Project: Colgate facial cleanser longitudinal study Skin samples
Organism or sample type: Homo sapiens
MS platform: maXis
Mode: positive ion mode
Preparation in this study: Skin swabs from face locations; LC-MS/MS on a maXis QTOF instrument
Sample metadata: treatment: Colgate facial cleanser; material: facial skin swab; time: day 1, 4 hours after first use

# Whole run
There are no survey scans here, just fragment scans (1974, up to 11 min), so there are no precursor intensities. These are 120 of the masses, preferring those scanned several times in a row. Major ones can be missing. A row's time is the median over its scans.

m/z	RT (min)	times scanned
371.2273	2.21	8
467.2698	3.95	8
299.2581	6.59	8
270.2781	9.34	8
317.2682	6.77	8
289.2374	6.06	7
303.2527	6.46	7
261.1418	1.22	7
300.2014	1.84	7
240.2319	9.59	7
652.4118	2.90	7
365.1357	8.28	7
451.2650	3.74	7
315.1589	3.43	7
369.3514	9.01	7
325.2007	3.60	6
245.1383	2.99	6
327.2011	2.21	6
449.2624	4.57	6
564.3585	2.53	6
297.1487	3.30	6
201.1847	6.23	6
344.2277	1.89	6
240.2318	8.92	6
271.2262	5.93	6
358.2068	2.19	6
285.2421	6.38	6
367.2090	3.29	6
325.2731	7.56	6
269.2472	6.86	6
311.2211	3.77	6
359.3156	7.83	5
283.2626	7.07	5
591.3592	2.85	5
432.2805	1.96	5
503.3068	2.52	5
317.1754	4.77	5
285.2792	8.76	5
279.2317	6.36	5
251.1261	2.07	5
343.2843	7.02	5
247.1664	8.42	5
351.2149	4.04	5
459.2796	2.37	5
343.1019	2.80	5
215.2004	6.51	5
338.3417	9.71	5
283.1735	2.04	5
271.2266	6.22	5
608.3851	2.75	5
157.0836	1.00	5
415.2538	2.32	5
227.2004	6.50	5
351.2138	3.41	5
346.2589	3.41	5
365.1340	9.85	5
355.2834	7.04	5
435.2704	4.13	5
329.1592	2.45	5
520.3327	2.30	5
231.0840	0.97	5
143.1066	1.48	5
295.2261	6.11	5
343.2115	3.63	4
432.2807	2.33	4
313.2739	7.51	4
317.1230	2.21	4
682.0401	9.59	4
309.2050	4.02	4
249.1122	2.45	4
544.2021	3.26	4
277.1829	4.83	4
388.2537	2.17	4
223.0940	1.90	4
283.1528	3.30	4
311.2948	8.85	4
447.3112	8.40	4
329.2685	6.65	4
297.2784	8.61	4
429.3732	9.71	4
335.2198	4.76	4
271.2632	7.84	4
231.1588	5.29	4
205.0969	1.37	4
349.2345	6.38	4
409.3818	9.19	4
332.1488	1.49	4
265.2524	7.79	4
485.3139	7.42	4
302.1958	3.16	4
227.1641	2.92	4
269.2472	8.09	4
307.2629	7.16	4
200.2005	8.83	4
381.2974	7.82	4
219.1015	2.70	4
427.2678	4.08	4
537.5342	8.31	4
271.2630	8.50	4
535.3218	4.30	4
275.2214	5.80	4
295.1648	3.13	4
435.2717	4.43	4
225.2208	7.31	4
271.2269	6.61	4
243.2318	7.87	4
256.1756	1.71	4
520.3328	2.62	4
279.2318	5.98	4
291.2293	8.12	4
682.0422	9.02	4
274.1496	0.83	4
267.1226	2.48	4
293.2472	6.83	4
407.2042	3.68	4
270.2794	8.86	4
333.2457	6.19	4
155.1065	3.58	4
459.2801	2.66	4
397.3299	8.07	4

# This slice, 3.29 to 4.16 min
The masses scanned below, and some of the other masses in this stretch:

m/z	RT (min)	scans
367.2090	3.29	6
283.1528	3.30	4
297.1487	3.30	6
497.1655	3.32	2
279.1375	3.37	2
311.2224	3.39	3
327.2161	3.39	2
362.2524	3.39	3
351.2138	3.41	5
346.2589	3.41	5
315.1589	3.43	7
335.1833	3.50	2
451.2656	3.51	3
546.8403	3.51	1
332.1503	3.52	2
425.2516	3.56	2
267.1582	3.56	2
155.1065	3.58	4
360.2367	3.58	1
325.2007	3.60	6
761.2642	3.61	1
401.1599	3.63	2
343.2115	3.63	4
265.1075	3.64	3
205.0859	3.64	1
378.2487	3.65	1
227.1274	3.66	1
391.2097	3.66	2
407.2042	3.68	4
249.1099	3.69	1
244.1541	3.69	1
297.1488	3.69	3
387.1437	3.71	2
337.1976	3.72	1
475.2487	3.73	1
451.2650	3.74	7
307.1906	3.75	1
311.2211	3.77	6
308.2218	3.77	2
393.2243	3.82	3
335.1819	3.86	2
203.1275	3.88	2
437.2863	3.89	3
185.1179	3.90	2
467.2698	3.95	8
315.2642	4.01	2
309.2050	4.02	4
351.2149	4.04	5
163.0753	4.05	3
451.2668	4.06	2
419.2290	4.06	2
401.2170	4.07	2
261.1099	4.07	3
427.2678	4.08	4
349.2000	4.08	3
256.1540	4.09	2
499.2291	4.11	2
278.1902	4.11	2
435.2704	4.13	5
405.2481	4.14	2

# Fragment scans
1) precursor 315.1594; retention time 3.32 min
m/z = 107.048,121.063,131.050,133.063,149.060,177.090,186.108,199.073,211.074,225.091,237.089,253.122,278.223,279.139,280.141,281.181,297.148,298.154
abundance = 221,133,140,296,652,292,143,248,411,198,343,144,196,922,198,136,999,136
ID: Composition C19H23O4+; not identified further. Confidence 1.00.
Peaks:
  107.048 = C7H7O+
  131.050 = C9H7O+
  133.063 = C9H9O+
  149.060 = C9H9O2+
  177.090 = C11H13O2+
  199.073 = C13H11O2+
  211.074 = C14H11O2+
  225.091 = C15H13O2+ (loss of C4H10O2)
  237.089 = C16H13O2+
  253.122 = C17H17O2+ (loss of C2H6O2)
  279.139 = C19H19O2+ (loss of 2 H2O)
  297.148 = C19H21O3+ (loss of H2O)

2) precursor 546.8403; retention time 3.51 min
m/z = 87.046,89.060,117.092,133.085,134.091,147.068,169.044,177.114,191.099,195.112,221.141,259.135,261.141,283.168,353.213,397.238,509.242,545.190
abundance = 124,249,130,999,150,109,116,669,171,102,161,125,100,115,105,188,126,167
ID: Small ions: 117.092 C6H13O2+, 89.060 C4H9O2+. Formula: undetermined. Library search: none.

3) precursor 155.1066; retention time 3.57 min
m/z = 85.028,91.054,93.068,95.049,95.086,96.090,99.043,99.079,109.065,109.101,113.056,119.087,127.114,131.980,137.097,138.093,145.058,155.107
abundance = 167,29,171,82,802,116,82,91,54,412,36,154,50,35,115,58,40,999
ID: C9H15O2+; most likely C9H14O2 as [M+H]+. No structure assigned. Confidence 0.92. Likely class: Lactones. A better scan would help confirm this.
Candidates for C9H14O2 [M+H]+, with the chance of each:
  Octahydrocoumarin, trans-(-)-, O=C1CCC2CCCCC2O1, p=30%
  5-pent-1-enyloxolan-2-one, CCCC=CC1CCC(=O)O1, p=16%
  5-(3-methylbut-1-enyl)oxolan-2-one, CC(C)C=CC1CCC(=O)O1, p=4%
  5-(2,2-dimethylcyclopropyl)oxolan-2-one, CC1(C)CC1C1CCC(=O)O1, p=3%
  other, p=47%
Peaks:
  85.028 = C4H5O2+ (loss of C5H10)
  95.049 = C6H7O+ (loss of C3H8O)
  95.086 = C7H11+ (loss of C2H4O2)
  99.043 = C5H7O2+ (loss of C4H8)
  109.065 = C7H9O+ (loss of C2H6O)
  109.101 = C8H13+ (loss of CH2O2)
  155.107 = C9H15O2+ (precursor)

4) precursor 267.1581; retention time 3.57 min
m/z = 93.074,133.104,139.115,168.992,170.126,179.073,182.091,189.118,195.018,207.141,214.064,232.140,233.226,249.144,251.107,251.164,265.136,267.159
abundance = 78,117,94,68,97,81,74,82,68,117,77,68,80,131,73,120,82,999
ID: Best ion formula, uncertain: C15H23O4+.

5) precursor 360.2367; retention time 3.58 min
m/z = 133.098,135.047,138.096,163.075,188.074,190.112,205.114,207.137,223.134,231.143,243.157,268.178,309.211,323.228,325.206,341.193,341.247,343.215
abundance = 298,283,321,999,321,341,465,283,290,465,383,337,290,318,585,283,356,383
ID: Best ion formula, uncertain: C18H34NO6+. The call may need more than this one scan. Much of the strong signal is not assigned to this ion.

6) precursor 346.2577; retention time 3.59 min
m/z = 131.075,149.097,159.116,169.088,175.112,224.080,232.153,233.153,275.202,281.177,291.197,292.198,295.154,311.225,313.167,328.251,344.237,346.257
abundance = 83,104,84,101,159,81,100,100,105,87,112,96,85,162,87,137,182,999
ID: Best ion formula, uncertain: C18H36NO5+. A better scan would help confirm this.

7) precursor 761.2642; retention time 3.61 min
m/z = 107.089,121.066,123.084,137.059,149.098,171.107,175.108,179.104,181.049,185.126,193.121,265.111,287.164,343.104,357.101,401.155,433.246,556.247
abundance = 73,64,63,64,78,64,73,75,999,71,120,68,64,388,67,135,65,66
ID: Best ion formula, uncertain: C37H45O17+. Confidence 0.58.
Peaks:
  121.066 = C8H9O+
  137.059 = C8H9O2+
  181.049 = C9H9O4+
  193.121 = C12H17O2+
  287.164 = C18H23O3+
  343.104 = C15H19O9+
  357.101 = C12H21O12+
  401.155 = C29H21O2+
  433.246 = C21H37O9+

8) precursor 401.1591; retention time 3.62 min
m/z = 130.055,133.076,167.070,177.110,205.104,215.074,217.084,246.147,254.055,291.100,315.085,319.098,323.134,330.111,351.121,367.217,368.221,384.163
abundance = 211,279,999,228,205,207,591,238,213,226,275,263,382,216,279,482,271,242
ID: Best ion formula, uncertain: C22H25O7+.

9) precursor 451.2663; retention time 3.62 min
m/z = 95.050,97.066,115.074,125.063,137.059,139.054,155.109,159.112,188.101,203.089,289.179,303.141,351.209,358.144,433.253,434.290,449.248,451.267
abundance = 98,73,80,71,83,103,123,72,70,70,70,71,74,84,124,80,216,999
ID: Best ion formula, uncertain: C23H40NaO7+. The call may need more than this one scan.

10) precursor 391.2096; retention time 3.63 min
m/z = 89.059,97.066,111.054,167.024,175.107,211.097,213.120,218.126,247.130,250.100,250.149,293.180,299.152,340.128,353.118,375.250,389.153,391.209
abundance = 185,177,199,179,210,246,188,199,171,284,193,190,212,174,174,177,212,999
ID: Best ion formula, uncertain: C20H32NaO6+. A better scan would help confirm this. Much of the strong signal is not assigned to this ion.

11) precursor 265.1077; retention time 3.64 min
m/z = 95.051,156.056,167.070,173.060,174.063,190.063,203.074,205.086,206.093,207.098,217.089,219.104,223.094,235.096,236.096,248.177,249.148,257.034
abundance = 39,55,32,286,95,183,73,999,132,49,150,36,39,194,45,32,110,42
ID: Composition C14H17O5+; not identified further. Confidence 1.00.
Peaks:
  173.060 = C11H9O2+ (loss of C3H8O3)
  205.086 = C12H13O3+ (loss of C2H4O2)
  235.096 = C13H15O4+ (loss of CH2O)

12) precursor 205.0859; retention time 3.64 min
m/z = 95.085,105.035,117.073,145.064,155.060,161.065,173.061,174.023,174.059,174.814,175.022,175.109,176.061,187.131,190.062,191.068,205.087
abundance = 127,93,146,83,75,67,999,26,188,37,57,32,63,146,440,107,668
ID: Best ion formula, uncertain: C12H13O3+. A better scan would help confirm this.

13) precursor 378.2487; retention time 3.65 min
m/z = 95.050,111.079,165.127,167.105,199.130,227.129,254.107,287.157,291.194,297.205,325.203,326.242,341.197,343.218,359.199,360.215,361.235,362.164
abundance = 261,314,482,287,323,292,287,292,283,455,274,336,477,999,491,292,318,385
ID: Best ion formula, uncertain: C18H36NO7+. The call may need more than this one scan. Much of the strong signal is not assigned to this ion.

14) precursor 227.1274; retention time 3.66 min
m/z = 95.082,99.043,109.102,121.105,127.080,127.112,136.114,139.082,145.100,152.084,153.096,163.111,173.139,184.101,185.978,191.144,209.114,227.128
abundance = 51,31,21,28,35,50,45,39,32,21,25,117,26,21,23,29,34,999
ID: Composition C12H19O4+; not identified further.

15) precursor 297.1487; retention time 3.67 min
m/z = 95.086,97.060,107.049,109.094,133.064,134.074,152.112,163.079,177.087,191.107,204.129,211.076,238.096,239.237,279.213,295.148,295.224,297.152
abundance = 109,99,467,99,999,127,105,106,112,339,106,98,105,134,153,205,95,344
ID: Composition C19H21O3+; not identified further. Confidence 0.94.
Peaks:
  95.086 = C7H11+
  107.049 = C7H7O+
  133.064 = C9H9O+
  191.107 = C12H15O2+
  211.076 = C14H11O2+ (loss of C5H10O)

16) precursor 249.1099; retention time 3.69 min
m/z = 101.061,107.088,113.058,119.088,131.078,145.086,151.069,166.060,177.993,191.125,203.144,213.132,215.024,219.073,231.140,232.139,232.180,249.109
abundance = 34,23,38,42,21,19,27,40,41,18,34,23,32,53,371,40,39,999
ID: Best ion formula, uncertain: C12H18NaO4+. A better scan would help confirm this.

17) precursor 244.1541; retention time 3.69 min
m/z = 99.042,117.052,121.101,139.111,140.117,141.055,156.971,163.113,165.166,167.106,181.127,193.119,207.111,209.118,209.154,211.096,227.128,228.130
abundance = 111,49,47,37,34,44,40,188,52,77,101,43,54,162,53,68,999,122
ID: Composition C12H22NO4+; not identified further. Confidence 0.97.
Peaks:
  121.101 = C9H13+
  141.055 = C7H9O3+
  167.106 = C10H15O2+ (loss of C2H7NO2)
  209.118 = C12H17O3+ (loss of H2O + NH3)
  227.128 = C12H19O4+ (loss of NH3)

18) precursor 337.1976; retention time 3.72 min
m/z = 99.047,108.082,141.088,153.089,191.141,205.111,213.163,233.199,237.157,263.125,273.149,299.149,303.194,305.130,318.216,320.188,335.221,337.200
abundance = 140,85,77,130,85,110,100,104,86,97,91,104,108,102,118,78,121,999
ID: Best ion formula, uncertain: C17H30NaO5+. This ion alone may not settle the call.

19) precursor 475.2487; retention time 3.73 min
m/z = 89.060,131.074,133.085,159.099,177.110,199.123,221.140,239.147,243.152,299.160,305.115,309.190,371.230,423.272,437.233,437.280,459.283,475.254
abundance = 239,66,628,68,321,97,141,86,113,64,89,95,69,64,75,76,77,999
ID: C21H40NaO10+; most likely C21H40O10 as [M+Na]+. No structure assigned. This ion alone may not settle the call. Confidence 0.75.
Peaks:
  89.060 = C4H9O2+
  133.085 = C6H13O3+
  221.140 = C10H21O5+
  239.147 = C10H23O6+
  309.190 = C14H29O7+
  437.233 = C18H38NaO10+ (loss of C3H2)

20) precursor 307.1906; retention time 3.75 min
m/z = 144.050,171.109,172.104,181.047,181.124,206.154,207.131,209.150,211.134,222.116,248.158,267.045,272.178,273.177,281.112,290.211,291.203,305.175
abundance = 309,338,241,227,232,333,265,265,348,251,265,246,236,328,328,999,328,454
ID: Best ion formula, uncertain: C18H27O4+. A better scan would help confirm this. Much of the strong signal is not assigned to this ion.

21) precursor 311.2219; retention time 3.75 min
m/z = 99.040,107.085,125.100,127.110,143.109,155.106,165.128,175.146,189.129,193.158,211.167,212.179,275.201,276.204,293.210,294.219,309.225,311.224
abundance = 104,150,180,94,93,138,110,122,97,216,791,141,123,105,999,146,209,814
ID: Composition C18H31O4+; not identified further. Confidence 0.99.
Peaks:
  107.085 = C8H11+
  155.106 = C9H15O2+
  165.128 = C11H17O+
  193.158 = C13H21O+
  211.167 = C13H23O2+
  275.201 = C18H27O2+ (loss of 2 H2O)
  293.210 = C18H29O3+ (loss of H2O)
  311.224 = C18H31O4+ (precursor)

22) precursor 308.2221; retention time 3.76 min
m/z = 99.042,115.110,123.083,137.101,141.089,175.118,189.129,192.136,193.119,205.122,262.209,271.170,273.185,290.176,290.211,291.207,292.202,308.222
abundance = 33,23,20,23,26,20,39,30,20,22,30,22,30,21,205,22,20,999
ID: Best ion formula, uncertain: C18H30NO3+. Confidence 0.88.
Candidates for C18H29NO3 [M+H]+, with the chance of each:
  Viriditin, CCCCC(O)C=C(C)C=CC=CC(=O)N1CCCC1CO, p=10%
  other, p=90%
Peaks:
  189.129 = C13H17O+
  205.122 = C13H17O2+
  273.185 = C18H25O2+ (loss of H2O + NH3)
  290.211 = C18H28NO2+ (loss of H2O)
  308.222 = C18H30NO3+ (precursor)

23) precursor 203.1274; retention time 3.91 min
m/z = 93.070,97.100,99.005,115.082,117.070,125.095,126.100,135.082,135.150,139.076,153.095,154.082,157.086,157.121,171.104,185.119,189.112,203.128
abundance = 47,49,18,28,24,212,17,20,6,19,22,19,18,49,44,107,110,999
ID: C10H19O4+; most likely C10H18O4 as [M+H]+. No structure assigned. Confidence 0.95.
Candidates for C10H18O4 [M+H]+, with the chance of each:
  COC(=O)CCCCCCCC(=O)O, p=45%
  Sebacic acid, O=C(O)CCCCCCCCC(=O)O, p=21%
  other, p=34%
Peaks:
  93.070 = C7H9+
  97.100 = C7H13+
  117.070 = C9H9+
  125.095 = C8H13O+ (loss of C2H6O3)
  139.076 = C8H11O2+
  157.086 = C8H13O3+ (loss of C2H6O)
  157.121 = C9H17O2+ (loss of CH2O2)
  189.112 = C9H17O4+ (loss of CH2)
  203.128 = C10H19O4+ (precursor)

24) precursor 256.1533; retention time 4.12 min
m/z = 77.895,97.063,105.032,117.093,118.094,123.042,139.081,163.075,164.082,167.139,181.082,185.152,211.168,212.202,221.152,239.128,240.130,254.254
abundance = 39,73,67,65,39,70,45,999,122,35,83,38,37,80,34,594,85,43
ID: Composition C13H22NO4+; not identified further. This ion alone may not settle the call. Confidence 0.95.
Peaks:
  163.075 = C10H11O2+
  239.128 = C13H19O4+ (loss of NH3)

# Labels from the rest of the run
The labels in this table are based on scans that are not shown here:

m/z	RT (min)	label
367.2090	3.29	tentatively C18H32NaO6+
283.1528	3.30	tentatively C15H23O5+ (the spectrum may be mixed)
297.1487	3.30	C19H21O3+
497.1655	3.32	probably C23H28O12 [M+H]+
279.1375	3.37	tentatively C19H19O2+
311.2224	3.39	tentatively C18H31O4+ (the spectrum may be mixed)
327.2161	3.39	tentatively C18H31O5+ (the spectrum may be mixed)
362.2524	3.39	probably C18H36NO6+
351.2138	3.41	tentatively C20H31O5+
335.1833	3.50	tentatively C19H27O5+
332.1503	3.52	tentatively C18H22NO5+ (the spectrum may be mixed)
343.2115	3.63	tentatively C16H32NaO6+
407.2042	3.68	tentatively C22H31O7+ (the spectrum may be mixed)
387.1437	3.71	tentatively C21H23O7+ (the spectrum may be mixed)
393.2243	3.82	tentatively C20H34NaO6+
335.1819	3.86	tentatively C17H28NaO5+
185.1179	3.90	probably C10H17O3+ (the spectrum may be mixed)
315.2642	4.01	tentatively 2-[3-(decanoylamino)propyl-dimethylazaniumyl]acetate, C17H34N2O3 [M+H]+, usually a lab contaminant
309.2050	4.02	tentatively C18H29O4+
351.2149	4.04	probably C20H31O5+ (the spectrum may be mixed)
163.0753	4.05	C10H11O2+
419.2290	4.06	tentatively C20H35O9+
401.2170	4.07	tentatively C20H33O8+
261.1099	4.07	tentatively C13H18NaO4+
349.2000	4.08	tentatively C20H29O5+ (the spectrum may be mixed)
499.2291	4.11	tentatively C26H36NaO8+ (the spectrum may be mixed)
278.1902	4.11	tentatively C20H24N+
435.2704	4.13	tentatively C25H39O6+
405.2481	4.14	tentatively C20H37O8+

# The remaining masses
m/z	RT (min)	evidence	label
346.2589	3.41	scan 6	tentatively C18H36NO5+
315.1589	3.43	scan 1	C19H23O4+
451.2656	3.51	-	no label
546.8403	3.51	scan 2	no label
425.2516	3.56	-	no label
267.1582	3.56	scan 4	tentatively C15H23O4+
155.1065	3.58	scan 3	probably C9H14O2 [M+H]+
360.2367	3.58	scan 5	tentatively C18H34NO6+ (the spectrum may be mixed)
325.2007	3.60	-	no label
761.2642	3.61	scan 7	tentatively C37H45O17+
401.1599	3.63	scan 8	tentatively C22H25O7+
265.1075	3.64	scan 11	C14H17O5+
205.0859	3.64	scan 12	tentatively C12H13O3+
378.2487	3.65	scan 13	tentatively C18H36NO7+ (the spectrum may be mixed)
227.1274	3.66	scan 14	probably C12H19O4+
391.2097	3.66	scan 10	tentatively C20H32NaO6+ (the spectrum may be mixed)
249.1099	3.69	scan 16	tentatively C12H18NaO4+
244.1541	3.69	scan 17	C12H22NO4+
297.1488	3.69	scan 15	C19H21O3+
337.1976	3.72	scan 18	tentatively C17H30NaO5+
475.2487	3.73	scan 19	probably C21H40O10 [M+Na]+
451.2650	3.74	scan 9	tentatively C23H40NaO7+
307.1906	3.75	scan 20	tentatively C18H27O4+ (the spectrum may be mixed)
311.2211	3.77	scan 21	C18H31O4+
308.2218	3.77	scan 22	tentatively C18H30NO3+
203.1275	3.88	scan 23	probably C10H18O4 [M+H]+
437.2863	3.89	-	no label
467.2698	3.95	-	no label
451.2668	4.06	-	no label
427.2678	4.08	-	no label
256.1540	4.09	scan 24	probably C13H22NO4+